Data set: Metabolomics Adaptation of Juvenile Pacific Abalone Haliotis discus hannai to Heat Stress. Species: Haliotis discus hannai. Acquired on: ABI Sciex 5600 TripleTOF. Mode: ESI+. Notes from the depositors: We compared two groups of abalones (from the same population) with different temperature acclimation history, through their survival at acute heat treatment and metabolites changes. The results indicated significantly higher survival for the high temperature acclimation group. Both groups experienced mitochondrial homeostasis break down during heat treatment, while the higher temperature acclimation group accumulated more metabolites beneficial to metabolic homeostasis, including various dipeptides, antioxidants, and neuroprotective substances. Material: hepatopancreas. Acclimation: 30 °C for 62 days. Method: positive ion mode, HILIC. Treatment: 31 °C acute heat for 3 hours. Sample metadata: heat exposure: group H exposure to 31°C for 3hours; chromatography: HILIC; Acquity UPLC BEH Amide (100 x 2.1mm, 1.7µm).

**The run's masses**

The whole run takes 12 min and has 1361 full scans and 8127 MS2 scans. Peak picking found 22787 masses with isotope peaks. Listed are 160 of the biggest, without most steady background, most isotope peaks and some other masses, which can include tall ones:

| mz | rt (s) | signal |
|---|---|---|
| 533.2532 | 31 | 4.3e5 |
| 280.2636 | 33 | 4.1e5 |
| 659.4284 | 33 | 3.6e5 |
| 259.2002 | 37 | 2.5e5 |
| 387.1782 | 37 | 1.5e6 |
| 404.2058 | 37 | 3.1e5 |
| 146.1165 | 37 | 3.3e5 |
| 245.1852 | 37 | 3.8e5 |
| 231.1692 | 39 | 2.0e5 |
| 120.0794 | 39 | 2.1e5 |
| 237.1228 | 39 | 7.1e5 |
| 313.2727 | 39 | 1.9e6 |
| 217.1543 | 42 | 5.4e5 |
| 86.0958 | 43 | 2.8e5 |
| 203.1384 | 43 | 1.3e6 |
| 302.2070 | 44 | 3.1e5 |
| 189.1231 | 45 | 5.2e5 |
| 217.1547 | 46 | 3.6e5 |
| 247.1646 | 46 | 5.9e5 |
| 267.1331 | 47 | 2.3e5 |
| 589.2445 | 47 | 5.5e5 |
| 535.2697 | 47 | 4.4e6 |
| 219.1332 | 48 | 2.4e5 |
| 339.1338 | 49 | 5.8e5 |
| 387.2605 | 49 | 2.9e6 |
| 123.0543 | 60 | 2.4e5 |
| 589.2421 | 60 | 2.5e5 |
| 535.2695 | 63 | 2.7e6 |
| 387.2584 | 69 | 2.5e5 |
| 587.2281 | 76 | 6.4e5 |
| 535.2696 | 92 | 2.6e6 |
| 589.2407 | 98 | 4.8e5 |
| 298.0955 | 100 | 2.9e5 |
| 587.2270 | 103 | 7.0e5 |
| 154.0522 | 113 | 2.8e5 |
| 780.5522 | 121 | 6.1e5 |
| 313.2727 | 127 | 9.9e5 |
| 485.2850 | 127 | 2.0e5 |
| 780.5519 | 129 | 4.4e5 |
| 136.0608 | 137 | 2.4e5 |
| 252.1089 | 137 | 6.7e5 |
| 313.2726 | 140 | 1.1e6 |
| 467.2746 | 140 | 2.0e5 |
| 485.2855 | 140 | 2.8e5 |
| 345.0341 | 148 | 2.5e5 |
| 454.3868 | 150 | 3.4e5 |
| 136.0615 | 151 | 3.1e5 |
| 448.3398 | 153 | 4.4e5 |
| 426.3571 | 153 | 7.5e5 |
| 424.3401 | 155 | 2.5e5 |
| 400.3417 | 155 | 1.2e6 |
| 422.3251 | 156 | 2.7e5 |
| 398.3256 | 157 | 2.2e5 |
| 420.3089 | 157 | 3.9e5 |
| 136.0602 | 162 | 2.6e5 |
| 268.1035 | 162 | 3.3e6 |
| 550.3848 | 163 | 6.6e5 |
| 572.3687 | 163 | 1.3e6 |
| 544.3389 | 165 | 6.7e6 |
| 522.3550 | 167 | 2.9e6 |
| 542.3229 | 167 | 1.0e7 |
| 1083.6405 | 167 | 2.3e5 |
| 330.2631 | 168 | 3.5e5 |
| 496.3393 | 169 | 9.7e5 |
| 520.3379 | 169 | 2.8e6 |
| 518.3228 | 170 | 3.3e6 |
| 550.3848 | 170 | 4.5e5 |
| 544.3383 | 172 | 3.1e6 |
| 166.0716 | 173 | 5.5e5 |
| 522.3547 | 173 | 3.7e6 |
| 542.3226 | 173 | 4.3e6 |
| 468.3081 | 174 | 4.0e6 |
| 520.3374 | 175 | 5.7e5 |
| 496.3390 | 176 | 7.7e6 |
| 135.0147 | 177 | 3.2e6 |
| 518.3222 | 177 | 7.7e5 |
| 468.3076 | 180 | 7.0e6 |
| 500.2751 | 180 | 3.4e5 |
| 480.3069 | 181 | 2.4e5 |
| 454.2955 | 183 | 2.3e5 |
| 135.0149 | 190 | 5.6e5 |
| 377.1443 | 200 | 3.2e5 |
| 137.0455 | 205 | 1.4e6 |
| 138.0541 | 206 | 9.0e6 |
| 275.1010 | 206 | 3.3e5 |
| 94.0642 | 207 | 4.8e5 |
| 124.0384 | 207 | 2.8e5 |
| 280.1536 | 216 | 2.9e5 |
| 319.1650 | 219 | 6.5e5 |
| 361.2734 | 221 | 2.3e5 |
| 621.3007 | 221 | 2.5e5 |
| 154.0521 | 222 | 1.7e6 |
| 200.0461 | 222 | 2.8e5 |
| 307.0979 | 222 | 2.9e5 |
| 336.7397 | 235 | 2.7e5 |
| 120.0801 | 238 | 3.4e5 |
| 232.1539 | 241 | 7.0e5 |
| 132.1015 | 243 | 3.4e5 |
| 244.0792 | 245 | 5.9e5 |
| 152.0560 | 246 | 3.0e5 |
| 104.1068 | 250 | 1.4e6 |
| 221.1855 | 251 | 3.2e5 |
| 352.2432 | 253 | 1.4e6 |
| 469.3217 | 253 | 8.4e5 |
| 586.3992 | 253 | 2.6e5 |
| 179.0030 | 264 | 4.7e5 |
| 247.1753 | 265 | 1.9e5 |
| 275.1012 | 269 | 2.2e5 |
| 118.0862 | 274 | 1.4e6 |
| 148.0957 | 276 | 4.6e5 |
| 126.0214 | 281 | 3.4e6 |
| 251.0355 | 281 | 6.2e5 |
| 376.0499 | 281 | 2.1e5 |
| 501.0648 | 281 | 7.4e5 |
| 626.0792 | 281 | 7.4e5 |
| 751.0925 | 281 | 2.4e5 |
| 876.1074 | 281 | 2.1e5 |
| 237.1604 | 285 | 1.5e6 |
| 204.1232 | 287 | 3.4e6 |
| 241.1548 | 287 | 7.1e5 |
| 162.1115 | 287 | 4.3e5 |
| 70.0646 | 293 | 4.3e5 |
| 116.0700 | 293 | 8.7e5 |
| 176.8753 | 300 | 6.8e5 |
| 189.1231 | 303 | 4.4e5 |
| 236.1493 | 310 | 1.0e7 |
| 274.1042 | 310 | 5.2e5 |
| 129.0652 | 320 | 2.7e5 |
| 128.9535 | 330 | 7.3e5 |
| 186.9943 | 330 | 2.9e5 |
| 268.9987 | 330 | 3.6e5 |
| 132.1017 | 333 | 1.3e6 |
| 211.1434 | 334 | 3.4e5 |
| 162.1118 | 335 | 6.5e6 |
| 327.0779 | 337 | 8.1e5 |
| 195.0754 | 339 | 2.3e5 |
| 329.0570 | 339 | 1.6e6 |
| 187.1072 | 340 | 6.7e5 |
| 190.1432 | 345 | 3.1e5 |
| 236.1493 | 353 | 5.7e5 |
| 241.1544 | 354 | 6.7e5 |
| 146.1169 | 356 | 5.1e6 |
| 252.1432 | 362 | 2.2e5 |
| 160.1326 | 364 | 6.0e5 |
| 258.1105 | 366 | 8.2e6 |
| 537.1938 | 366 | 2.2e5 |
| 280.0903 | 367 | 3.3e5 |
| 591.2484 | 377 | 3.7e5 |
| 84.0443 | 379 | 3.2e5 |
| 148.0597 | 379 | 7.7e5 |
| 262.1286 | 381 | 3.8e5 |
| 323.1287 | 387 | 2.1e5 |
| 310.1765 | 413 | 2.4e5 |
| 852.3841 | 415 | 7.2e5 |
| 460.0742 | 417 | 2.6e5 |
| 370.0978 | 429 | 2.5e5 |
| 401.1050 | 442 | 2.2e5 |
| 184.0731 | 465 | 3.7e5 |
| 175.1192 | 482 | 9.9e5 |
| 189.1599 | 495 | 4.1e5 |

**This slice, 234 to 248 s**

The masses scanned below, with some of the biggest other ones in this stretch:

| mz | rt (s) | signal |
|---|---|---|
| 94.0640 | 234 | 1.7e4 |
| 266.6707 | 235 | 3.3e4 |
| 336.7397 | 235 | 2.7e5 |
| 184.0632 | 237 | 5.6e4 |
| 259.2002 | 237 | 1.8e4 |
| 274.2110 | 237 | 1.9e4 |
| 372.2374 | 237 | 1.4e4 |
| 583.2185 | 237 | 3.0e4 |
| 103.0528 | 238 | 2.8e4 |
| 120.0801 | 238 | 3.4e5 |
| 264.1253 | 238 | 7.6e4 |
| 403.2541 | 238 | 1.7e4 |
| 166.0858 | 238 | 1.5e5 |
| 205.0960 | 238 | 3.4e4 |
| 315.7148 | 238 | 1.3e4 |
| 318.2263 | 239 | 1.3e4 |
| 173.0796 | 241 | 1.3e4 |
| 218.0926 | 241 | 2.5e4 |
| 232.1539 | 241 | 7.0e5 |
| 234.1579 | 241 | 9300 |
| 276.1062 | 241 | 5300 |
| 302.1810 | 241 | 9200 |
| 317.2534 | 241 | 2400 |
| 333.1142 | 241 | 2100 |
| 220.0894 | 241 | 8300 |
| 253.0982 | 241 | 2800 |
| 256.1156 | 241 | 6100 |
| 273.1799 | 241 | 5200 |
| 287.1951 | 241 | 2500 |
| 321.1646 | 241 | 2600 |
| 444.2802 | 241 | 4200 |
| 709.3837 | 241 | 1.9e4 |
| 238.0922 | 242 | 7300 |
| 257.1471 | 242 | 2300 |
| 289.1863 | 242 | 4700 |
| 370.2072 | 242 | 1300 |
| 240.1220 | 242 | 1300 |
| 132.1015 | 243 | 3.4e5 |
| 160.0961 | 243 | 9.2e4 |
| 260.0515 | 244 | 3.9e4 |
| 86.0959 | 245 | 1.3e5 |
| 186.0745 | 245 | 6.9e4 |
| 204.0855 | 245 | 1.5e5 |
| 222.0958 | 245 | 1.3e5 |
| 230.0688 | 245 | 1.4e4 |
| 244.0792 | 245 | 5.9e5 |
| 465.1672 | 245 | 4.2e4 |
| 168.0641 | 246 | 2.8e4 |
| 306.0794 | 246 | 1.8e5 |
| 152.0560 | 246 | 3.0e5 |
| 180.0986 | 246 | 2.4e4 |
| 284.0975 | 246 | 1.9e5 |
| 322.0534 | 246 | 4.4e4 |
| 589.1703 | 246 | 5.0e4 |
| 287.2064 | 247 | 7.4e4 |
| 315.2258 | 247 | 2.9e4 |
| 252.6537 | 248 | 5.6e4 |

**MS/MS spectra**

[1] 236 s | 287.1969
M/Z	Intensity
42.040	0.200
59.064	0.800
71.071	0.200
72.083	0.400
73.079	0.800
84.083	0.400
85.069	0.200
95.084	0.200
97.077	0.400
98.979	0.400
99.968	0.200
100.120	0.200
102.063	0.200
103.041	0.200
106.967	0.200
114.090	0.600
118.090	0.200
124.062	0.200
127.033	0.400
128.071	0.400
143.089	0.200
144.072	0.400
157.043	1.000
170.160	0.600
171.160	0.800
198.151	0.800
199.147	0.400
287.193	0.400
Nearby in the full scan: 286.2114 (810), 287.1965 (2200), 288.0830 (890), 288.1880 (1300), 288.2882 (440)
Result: Small ions: 97.077 C5H9N2+, 84.083 C5H10N+, 72.083 C4H10N+. No formula scored well. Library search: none.

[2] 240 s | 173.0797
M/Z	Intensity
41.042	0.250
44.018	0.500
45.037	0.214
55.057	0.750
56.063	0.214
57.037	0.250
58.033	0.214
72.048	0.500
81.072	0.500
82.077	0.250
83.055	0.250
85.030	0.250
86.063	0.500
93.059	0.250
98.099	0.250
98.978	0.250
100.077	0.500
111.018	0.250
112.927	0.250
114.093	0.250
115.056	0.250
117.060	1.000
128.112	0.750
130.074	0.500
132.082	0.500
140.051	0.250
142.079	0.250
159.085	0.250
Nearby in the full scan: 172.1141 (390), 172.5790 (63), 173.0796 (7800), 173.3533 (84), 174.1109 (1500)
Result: No formula scored well. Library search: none.

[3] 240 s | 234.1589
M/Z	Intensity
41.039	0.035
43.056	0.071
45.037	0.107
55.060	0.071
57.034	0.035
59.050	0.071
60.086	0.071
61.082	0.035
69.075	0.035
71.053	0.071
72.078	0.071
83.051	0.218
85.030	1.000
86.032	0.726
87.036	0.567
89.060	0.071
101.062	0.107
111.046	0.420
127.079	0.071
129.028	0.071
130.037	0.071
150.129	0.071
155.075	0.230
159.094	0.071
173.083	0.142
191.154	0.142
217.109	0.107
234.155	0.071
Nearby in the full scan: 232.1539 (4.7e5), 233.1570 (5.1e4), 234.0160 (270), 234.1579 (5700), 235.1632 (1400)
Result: Mass differences fit HNCO to 191.154. Small ions: 150.129 C10H16N+, 83.051 C5H7O+, 59.050 C3H7O+. No formula scored well. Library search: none.

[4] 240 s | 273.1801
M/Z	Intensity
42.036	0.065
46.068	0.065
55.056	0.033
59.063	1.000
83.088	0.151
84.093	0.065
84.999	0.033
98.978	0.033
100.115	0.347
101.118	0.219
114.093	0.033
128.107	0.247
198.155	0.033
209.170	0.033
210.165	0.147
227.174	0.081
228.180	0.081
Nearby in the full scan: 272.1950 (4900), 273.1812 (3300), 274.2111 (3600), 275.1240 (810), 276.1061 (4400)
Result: Ion formula probably C13H25N2O4+. This spectrum alone may not be enough to confirm it. Some main peaks are unassigned, so the spectrum may be mixed.

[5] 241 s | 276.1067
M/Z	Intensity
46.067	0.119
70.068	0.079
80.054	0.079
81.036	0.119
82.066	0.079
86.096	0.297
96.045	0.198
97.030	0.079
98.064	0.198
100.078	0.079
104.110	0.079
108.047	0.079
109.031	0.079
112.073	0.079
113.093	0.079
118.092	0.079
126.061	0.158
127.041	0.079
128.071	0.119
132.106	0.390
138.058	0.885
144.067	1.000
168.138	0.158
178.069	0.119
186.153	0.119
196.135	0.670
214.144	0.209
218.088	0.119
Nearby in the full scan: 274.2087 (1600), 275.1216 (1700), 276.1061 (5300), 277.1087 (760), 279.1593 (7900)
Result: Ion formula probably C11H18NO7+.
Fragment ions: 46.067 C2H8N+ | 82.066 C5H8N+ (loss of C6H10O7) | 86.096 C5H12N+ (loss of C6H6O7) | 96.045 C5H6NO+ (loss of C6H12O6) | 97.030 C5H5O2+ (loss of C6H13NO5) | 100.078 C5H10NO+ (loss of C6H8O6) | 109.031 C6H5O2+ (loss of C5H13NO5) | 127.041 C6H7O3+ (loss of C5H11NO4) | 128.071 C6H10NO2+ (loss of C5H8O5) | 138.058 C7H8NO2+ (loss of C4H10O5) | 144.067 C6H10NO3+ (loss of C5H8O4)

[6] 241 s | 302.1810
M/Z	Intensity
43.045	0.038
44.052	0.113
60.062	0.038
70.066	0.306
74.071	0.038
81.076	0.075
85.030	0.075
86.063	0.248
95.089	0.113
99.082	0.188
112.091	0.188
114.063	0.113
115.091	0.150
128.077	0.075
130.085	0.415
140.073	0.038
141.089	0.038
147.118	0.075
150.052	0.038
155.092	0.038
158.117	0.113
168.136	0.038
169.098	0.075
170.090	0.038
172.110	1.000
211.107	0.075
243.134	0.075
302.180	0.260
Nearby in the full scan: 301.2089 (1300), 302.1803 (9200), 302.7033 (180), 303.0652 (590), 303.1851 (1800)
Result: Small ions: 99.082 C6H11O+, 85.030 C4H5O2+, 70.066 C4H8N+. No formula scored well. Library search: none.

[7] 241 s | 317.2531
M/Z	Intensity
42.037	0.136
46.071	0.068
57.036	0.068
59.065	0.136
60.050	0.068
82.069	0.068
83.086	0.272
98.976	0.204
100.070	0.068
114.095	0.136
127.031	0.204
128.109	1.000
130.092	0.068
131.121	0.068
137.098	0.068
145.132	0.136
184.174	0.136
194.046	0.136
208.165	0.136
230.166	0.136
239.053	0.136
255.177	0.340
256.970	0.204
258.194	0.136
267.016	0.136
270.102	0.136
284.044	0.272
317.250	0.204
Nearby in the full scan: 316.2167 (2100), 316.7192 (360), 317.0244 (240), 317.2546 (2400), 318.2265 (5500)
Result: Small ions: 83.086 C6H11+. No formula scored well. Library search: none.

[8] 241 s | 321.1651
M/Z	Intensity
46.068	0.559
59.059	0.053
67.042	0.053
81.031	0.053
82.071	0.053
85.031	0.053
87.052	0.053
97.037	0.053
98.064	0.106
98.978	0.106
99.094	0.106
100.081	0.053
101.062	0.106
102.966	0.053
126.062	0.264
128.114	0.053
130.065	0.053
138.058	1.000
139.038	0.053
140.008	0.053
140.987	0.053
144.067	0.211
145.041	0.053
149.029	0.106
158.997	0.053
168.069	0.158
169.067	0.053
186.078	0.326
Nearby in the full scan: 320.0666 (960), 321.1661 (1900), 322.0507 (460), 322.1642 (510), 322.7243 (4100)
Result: The ion is C16H26NaO5+. This ion alone may not settle the call. Some main peaks are unassigned, so the spectrum may be mixed.

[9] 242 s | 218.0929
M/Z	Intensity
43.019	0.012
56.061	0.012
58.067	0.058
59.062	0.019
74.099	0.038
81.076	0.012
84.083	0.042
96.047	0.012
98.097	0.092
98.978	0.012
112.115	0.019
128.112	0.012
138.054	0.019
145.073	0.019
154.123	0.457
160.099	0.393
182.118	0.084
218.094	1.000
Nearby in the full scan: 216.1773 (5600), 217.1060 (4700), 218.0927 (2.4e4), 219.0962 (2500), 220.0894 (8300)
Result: Mass differences fit HCl to 182.118. Small ions: 98.097 C6H12N+, 84.083 C5H10N+, 58.067 C3H8N+. Candidate ion formulas, none certain: C9H17NO3P+, score 0.46. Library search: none.

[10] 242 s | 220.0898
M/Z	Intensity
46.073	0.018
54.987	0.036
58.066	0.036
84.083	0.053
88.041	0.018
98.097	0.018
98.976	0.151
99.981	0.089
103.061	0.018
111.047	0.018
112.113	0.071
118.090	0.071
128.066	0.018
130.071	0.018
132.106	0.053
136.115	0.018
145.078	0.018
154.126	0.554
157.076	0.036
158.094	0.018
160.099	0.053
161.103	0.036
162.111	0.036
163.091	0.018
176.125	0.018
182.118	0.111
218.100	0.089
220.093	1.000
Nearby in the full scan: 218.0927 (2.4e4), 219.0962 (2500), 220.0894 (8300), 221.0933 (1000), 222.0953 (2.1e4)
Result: No formula scored well. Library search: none.

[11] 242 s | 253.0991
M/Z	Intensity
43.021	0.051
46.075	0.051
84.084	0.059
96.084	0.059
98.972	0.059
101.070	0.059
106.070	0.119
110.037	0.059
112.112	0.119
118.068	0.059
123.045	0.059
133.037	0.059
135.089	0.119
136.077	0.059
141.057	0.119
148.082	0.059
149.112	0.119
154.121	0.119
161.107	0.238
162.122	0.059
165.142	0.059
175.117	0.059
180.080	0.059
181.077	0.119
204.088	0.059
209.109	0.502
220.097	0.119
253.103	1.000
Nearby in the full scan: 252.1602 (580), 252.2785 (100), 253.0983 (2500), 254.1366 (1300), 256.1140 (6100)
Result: Small ions: 112.112 C7H14N+, 101.070 C4H9N2O+. No formula scored well. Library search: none.

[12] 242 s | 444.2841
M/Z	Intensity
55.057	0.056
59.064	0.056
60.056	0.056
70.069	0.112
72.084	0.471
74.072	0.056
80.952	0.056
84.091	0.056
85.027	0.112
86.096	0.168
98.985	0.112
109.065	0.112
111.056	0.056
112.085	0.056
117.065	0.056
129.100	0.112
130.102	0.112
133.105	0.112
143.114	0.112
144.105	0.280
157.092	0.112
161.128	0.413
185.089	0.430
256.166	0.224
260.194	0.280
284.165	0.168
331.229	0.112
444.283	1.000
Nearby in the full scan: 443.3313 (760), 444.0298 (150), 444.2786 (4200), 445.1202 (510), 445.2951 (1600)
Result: Small ions: 144.105 C7H14NO2+, 111.056 C5H7N2O+, 86.096 C5H12N+, 74.072 C2H8N3+. No formula scored well. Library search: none.

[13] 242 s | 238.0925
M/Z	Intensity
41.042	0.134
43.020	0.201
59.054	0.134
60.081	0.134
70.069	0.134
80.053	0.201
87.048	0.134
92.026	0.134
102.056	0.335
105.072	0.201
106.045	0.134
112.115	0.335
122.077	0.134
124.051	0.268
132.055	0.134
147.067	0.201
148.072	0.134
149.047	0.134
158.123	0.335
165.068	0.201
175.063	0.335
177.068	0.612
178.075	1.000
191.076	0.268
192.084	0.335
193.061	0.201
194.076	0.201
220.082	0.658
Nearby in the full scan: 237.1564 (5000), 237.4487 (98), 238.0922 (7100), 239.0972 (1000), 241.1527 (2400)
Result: The ion is C9H12N5O3+.

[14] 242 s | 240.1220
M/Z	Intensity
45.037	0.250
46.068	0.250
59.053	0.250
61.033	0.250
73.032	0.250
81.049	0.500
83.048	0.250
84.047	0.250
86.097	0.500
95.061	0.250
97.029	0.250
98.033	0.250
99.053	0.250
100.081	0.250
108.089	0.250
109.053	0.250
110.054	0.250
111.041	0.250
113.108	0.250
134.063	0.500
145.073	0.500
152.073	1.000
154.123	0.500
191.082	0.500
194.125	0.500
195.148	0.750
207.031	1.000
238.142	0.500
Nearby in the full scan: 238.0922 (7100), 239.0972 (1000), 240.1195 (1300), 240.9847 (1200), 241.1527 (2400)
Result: Ion formula probably C12H18NO4+. This spectrum alone may not be enough to confirm it. Some main peaks are unassigned, so the spectrum may be mixed.

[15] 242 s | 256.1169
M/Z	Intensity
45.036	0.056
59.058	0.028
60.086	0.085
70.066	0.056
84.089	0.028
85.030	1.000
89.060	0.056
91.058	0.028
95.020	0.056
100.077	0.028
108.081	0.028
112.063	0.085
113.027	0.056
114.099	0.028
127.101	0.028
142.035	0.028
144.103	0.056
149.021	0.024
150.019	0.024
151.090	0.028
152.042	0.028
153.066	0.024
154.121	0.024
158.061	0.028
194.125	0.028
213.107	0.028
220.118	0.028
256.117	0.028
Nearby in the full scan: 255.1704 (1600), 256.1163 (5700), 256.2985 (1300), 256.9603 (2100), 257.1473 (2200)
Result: Ion formula probably C12H18NO5+.
Fragment ions: 70.066 C4H8N+ (loss of C8H10O5) | 85.030 C4H5O2+ (loss of C8H13NO3) | 89.060 C4H9O2+ (loss of C8H9NO3) | 144.103 C7H14NO2+ (loss of C5H4O3)

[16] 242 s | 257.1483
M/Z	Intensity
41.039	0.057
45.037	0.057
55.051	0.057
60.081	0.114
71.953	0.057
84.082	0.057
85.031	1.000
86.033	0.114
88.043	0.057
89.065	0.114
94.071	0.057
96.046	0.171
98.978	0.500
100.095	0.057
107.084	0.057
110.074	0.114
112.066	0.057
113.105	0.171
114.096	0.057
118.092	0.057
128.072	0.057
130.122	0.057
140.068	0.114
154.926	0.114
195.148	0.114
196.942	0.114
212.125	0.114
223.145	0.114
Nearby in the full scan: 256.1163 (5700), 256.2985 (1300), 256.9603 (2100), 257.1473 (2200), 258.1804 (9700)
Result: Small ions: 84.082 C5H10N+, 60.081 C3H10N+, 41.039 C3H5+. No formula scored well. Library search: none. The spectrum may be mixed.

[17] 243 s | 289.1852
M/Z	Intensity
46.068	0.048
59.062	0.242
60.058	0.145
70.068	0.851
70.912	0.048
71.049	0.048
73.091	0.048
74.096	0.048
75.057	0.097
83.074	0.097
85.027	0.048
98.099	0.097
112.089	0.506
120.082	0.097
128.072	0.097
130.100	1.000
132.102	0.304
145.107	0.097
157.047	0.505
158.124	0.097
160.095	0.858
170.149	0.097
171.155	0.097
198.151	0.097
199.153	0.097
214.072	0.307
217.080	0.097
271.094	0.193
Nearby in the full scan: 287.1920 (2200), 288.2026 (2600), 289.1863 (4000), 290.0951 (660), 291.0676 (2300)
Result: Small ions: 75.057 C2H7N2O+, 59.062 C2H7N2+. No formula scored well. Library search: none.

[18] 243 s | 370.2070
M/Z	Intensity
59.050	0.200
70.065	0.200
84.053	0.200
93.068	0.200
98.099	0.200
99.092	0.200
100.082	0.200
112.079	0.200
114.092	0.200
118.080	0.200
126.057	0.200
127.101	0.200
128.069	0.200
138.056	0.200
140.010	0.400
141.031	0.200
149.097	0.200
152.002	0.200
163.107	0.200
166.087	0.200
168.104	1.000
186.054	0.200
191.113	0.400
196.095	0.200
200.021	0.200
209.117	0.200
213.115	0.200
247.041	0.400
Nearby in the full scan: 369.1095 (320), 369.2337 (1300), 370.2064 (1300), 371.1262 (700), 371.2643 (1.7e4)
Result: Small ions: 126.057 C6H8NO2+, 99.092 C5H11N2+, 98.099 C6H12N+, 70.065 C4H8N+, 59.050 C3H7O+. No formula scored well. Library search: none.

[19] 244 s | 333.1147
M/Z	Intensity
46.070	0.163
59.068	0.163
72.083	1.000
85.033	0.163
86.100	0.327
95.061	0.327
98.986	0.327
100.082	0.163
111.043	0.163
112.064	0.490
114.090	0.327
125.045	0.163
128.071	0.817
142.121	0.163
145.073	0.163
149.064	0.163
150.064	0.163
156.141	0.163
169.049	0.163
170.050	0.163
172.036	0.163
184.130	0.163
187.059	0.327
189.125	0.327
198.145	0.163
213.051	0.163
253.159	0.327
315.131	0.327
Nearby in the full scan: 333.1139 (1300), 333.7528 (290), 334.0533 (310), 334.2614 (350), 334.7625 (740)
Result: Mass differences fit C6H10O4 to 187.059. Small ions: 156.141 C9H18NO+, 72.083 C4H10N+. No formula scored well. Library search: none.

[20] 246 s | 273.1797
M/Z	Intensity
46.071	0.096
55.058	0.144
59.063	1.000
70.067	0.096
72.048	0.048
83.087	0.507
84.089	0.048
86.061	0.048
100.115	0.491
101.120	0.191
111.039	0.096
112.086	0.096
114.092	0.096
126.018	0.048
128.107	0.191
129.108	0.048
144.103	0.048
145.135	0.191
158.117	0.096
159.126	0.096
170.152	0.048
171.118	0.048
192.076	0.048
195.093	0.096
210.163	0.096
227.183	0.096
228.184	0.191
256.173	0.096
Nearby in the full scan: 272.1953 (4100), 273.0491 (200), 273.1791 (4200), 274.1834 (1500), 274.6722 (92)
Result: Small ions: 70.067 C4H8N+. No formula scored well. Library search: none.

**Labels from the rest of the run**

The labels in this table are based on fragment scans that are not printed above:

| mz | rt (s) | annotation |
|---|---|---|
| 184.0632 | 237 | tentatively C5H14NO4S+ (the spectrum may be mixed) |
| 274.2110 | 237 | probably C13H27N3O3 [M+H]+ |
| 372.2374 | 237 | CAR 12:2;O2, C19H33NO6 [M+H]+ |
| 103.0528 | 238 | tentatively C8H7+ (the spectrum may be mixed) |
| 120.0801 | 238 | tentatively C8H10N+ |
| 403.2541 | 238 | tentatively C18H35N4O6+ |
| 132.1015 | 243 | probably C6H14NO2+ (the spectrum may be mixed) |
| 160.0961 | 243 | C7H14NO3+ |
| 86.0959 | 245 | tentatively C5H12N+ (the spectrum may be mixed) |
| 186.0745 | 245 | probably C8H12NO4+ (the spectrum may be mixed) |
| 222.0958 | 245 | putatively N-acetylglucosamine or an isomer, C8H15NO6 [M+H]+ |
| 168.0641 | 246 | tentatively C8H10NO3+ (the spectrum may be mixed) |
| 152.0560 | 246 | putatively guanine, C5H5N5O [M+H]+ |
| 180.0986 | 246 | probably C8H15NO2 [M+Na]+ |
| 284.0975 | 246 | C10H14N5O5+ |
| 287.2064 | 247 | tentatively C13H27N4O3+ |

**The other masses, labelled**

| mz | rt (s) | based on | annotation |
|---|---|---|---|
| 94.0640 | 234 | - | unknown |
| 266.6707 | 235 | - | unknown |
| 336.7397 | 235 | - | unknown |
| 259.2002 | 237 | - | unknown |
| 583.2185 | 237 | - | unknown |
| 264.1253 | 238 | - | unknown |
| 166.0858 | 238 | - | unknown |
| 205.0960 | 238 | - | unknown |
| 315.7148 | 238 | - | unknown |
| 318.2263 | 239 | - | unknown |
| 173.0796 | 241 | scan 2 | unknown |
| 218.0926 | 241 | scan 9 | unknown |
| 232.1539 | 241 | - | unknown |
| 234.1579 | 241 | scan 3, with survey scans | probably an isotope peak of 232.1539 |
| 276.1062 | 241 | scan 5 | tentatively C11H18NO7+ |
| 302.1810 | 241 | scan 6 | unknown |
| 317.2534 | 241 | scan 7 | unknown |
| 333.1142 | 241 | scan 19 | unknown |
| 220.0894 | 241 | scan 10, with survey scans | probably an isotope peak of 218.0926 |
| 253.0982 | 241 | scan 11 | unknown |
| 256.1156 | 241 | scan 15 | tentatively C12H18NO5+ |
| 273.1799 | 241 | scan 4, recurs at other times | tentatively C13H25N2O4+ (the spectrum may be mixed) (perhaps background, or a peak's tail) |
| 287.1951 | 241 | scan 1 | unknown |
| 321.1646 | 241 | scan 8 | probably C16H26NaO5+ (the spectrum may be mixed) |
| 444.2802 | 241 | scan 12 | unknown |
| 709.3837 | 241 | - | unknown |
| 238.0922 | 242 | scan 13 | probably C9H12N5O3+ |
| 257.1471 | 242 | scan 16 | unknown |
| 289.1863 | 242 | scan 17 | unknown |
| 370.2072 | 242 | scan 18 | unknown |
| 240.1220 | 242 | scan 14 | tentatively C12H18NO4+ (the spectrum may be mixed) |
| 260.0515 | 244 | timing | probably [M+K]+ of the molecule that gives 222.0958 (putatively N-acetylglucosamine or an isomer) |
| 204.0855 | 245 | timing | probably [M+H-H2O]+ of the molecule that gives 222.0958 (putatively N-acetylglucosamine or an isomer) |
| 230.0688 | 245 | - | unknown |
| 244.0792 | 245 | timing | probably [M+Na]+ of the molecule that gives 222.0958 (putatively N-acetylglucosamine or an isomer) |
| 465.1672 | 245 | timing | probably [2M+Na]+ of the molecule that gives 222.0958 (putatively N-acetylglucosamine or an isomer) |
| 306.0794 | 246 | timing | probably [M+Na]+ of the molecule that gives 284.0975 (C10H13N5O5) |
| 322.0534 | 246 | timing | probably [M+K]+ of the molecule that gives 284.0975 (C10H13N5O5) |
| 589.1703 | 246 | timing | probably [2M+Na]+ of the molecule that gives 284.0975 (C10H13N5O5) |
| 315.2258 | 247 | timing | probably [2M+H]+ of the molecule that gives 180.0986 (C8H15NO2) |
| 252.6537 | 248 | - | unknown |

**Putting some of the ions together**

- At 245 s, 5 masses probably come from one molecule, putatively N-acetylglucosamine or an isomer (C8H15NO6): 222.0958 [M+H]+, 244.0792 [M+Na]+, 260.0515 [M+K]+, 204.0855 [M+H-H2O]+ and 465.1672 [2M+Na]+.
- At 246 s, 2 masses probably come from one molecule, C8H15NO2: 180.0986 [M+Na]+ and 315.2258 [2M+H]+.
- At 246 s, 4 masses probably come from one molecule, C10H13N5O5: 284.0975 [M+H]+, 306.0794 [M+Na]+, 322.0534 [M+K]+ and 589.1703 [2M+Na]+.